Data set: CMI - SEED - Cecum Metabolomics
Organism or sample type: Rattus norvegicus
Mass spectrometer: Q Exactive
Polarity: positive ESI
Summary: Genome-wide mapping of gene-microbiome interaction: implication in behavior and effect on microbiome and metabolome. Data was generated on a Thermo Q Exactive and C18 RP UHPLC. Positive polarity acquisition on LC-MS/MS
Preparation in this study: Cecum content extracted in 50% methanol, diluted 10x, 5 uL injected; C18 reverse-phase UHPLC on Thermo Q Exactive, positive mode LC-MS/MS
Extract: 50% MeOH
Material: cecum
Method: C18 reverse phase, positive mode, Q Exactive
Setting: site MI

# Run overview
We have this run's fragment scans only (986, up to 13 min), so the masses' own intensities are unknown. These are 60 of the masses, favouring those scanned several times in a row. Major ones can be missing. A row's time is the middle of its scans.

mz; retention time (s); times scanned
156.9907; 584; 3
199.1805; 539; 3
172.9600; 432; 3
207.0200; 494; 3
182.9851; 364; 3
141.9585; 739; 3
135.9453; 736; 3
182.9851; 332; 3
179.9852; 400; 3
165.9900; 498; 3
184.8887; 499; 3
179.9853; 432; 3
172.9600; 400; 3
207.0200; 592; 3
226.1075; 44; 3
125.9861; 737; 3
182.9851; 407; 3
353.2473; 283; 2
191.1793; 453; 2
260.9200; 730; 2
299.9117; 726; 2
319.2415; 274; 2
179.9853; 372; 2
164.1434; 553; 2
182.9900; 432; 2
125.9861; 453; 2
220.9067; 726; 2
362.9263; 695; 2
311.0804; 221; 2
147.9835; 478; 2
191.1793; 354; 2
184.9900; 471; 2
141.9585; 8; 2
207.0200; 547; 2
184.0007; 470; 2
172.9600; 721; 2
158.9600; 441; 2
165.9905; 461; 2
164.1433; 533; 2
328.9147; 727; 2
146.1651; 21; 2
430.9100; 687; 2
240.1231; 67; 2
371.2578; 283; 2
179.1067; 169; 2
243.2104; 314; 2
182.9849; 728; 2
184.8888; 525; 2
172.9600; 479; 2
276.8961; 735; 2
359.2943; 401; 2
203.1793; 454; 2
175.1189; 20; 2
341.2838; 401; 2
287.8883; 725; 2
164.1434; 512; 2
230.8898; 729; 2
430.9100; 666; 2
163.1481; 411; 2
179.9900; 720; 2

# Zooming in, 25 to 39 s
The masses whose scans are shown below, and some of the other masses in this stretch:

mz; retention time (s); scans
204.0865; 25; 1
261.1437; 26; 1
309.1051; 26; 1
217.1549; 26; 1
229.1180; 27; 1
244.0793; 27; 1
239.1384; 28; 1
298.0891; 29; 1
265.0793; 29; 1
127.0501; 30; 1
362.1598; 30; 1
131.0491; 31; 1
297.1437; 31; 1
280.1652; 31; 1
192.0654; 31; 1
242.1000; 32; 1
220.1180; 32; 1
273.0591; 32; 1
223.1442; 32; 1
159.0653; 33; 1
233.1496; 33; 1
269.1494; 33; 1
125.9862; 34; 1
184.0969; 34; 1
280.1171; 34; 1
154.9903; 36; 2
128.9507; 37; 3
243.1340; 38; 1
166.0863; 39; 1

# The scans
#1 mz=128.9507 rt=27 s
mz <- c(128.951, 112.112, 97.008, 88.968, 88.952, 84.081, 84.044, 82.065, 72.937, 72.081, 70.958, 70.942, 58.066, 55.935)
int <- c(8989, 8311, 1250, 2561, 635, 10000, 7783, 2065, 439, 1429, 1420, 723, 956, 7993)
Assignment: No confident match or formula.

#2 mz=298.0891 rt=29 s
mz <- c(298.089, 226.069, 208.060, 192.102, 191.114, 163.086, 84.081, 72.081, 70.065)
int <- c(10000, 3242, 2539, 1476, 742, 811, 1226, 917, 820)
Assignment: Best ion formula, uncertain: C11H17NNaO7+. Estimated probability 0.63.
Candidates for C11H17NO7 [M+Na]+, with the chance of each: 44% CC(O)=NC1C2OCC(O2)C(O)C1OC(C)C(=O)O; 3% CC(=O)NC1C2COC(O2)C(O)C1OC(C)C(=O)O; 3% C=CC(=O)N(C(C)=O)C1C(O)OC(CO)C(O)C1O; 50% none of these
Peak assignments: m/z 70.065 C4H8N+; m/z 72.081 C4H10N+; m/z 84.081 C5H10N+; m/z 208.060 C10H10NO4+; m/z 226.069 C8H13NNaO5+ loss of C3H4O2; m/z 298.089 precursor

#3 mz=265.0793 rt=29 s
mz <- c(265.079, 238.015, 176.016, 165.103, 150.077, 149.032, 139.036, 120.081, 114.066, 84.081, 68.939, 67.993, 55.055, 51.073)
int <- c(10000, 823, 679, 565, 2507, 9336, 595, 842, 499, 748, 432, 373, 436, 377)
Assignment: Likely Thymidine, Cc1cn(C2CC(O)C(CO)O2)c(=O)[nH]c1=O (C10H14N2O5, [M+Na]+). Estimated probability 0.79. Likely class: Pyrimidine nucleosides.
Candidates for C10H14N2O5 [M+Na]+, with the chance of each: 79% Thymidine, Cc1cn(C2CC(O)C(CO)O2)c(=O)[nH]c1=O; 21% none of these
Peak assignments: m/z 55.055 C4H7+; m/z 84.081 C5H10N+ loss of C5H4NNaO5; m/z 120.081 C8H10N+ loss of C2H4NNaO5; m/z 139.036 C5H8NaO3+ loss of C5H6N2O2; m/z 149.032 C5H6N2NaO2+ loss of C5H8O3; m/z 265.079 precursor

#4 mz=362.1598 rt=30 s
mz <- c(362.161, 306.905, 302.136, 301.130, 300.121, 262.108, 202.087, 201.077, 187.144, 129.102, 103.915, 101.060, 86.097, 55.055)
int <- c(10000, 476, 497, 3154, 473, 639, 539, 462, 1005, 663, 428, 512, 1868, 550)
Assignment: Low-mass fragments fit 129.102 C6H13N2O+, 101.060 C5H9O2+, 86.097 C5H12N+. Possible markers: 86.097 (leucine or isoleucine immonium).

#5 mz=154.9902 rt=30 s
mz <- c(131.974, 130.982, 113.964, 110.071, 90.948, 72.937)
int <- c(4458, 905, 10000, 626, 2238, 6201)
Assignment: Likely inorganic or metal-containing ion. Estimated probability 0.80.

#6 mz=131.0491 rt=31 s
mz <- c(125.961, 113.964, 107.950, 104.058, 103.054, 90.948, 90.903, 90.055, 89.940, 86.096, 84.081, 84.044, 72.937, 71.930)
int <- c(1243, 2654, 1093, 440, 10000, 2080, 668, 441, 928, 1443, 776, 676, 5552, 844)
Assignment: Mass differences fit CO to 103.054. Low-mass fragments fit 103.054 C8H7+, 84.081 C5H10N+.

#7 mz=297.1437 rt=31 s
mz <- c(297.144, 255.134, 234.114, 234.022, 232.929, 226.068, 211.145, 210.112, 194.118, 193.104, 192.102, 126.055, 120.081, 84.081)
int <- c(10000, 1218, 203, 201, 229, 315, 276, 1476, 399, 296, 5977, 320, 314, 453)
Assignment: Ion C14H21N2O5+, likely [M+H]+ of C14H20N2O5; structure open. Estimated probability 0.85. Likely class: Carboxylic acids and derivatives.
Candidates for C14H20N2O5 [M+H]+, with the chance of each: 10% CC(=O)NC(CCCCn1cc(O)c(=O)cc1C)C(=O)O (in silico); 5% CC(=O)NC(CCCCn1ccc(=O)c(O)c1C)C(=O)O (in silico); 3% CC(=O)NC(CCCCNCC(=O)c1ccco1)C(=O)O (in silico); 82% none of these
Peak assignments: m/z 84.081 C5H10N+; m/z 120.081 C8H10N+ loss of C6H11NO5; m/z 126.055 C6H8NO2+ loss of C8H13NO3; m/z 192.102 C11H14NO2+ loss of C3H7NO3; m/z 194.118 C11H16NO2+ loss of C3H5NO3; m/z 210.112 C11H16NO3+ loss of C3H5NO2; m/z 211.145 C11H19N2O2+ loss of C3H2O3; m/z 255.134 C12H19N2O4+ loss of C2H2O; m/z 297.144 precursor

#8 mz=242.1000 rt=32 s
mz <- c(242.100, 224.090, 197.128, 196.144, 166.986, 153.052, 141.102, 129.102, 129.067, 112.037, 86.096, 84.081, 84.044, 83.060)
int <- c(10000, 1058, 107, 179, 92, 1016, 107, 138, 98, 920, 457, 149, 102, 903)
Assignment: Likely pantothenic acid, CC(C)(CO)C(O)C(=O)NCCC(=O)O (C9H17NO5, [M+Na]+). Estimated probability 0.88. Likely class: Organooxygen compounds.
Candidates for C9H17NO5 [M+Na]+, with the chance of each: 88% pantothenic acid, CC(C)(CO)C(O)C(=O)NCCC(=O)O; 12% none of these
Peak assignments: m/z 84.044 C4H6NO+ loss of C5H11NaO4; m/z 84.081 C5H10N+ loss of C4H7NaO5; m/z 86.096 C5H12N+ loss of C4H5NaO5; m/z 112.037 C3H7NNaO2+ loss of C6H10O3; m/z 153.052 C6H10NaO3+ loss of C3H7NO2; m/z 224.090 C9H15NNaO4+ loss of H2O; m/z 242.100 precursor

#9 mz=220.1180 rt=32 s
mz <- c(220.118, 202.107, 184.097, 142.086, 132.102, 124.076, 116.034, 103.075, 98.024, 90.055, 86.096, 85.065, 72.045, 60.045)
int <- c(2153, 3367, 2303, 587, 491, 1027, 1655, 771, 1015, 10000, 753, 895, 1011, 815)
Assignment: Elutes with scan 8, and the two masses fit one molecule, C9H17NO5, as [M+Na]+ there and [M+H]+ here. [M+H]+ of pantothenic acid (C9H17NO5); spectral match. CC(C)(CO)C(O)C(=O)NCCC(=O)O. Belongs to Organooxygen compounds.
Peak assignments: m/z 72.045 C3H6NO+ loss of C6H12O4; m/z 85.065 C5H9O+ loss of C4H9NO4; m/z 86.096 C5H12N+ loss of C4H6O5; m/z 90.055 C3H8NO2+ loss of C6H10O3; m/z 98.024 C4H4NO2+; m/z 103.075 C5H11O2+ (*C(O)C(C)(C)CO); m/z 116.034 C4H6NO3+ (*C(=O)NCCC(=O)O); m/z 124.076 C7H10NO+; m/z 142.086 C7H12NO2+ loss of C2H6O3; m/z 184.097 C9H14NO3+ loss of 2 H2O; m/z 202.107 C9H16NO4+ loss of H2O; m/z 220.118 precursor

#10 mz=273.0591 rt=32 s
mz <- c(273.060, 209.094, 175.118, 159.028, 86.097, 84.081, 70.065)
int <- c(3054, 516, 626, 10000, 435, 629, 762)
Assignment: Ion C10H10N4NaO4+, likely [M+Na]+ of C10H10N4O4; structure open. Estimated probability 0.81.
Candidates for C10H10N4O4 [M+Na]+, with the chance of each: 9% O=c1[nH]cnc2c1ncn2C1OC(CO)C2OC21; 3% O=c1[nH]cnc2c1ncn2C1OC(CO)=CC1O; 88% none of these
Peak assignments: m/z 70.065 C4H8N+; m/z 159.028 C5H4N4NaO+ loss of C5H6O3; m/z 273.060 precursor

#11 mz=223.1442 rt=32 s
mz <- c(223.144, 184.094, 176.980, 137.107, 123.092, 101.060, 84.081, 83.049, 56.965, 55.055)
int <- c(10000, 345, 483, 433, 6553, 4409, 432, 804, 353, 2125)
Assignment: Best ion formula, uncertain: C12H19N2O2+. Estimated probability 0.84.
Peak assignments: m/z 55.055 C4H7+ loss of C8H12N2O2; m/z 83.049 C5H7O+ loss of C7H12N2O; m/z 84.081 C5H10N+ loss of C7H9NO2; m/z 101.060 C5H9O2+ loss of C7H10N2; m/z 123.092 C7H11N2+ loss of C5H8O2; m/z 137.107 C8H13N2+ loss of C4H6O2; m/z 223.144 precursor

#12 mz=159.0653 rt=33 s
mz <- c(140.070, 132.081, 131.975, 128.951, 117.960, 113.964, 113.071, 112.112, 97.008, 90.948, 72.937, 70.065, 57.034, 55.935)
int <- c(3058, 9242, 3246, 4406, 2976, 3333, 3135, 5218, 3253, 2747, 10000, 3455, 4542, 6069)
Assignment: Low-mass fragments fit 113.071 C5H9N2O+, 57.034 C3H5O+.

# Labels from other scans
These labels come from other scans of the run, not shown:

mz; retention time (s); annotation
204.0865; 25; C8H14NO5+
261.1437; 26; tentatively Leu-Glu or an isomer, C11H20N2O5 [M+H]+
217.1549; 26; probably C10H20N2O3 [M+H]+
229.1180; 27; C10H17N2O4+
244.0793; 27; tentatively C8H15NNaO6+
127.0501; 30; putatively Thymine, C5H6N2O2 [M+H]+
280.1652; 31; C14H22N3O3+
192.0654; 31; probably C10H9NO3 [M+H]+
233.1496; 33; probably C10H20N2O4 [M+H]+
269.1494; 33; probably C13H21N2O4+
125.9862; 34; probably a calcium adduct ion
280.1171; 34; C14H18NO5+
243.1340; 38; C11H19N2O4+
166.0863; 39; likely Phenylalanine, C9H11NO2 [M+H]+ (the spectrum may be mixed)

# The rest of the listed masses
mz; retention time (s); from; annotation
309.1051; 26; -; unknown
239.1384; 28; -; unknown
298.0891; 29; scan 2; tentatively C11H17NNaO7+
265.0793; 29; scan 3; likely Thymidine, C10H14N2O5 [M+Na]+
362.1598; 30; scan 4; unknown
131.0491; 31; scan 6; unknown
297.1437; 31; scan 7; probably C14H20N2O5 [M+H]+
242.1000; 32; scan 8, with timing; probably [M+Na]+ of the molecule that gives 220.1180 (putatively pantothenic acid)
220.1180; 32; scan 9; putatively pantothenic acid, C9H17NO5 [M+H]+
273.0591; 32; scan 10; probably C10H10N4O4 [M+Na]+
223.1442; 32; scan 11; tentatively C12H19N2O2+
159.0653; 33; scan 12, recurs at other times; unknown (perhaps background, or a peak's tail)
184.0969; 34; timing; probably [M+H-2H2O]+ of the molecule that gives 220.1180 (putatively pantothenic acid)
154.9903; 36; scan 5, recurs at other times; probably an inorganic or metal-containing ion (perhaps background, or a peak's tail)
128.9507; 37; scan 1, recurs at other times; unknown (perhaps background, or a peak's tail)

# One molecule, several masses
- At 32 s, 3 masses probably come from one molecule, putatively pantothenic acid (C9H17NO5): 220.1180 [M+H]+, 242.1000 [M+Na]+ and 184.0969 [M+H-2H2O]+.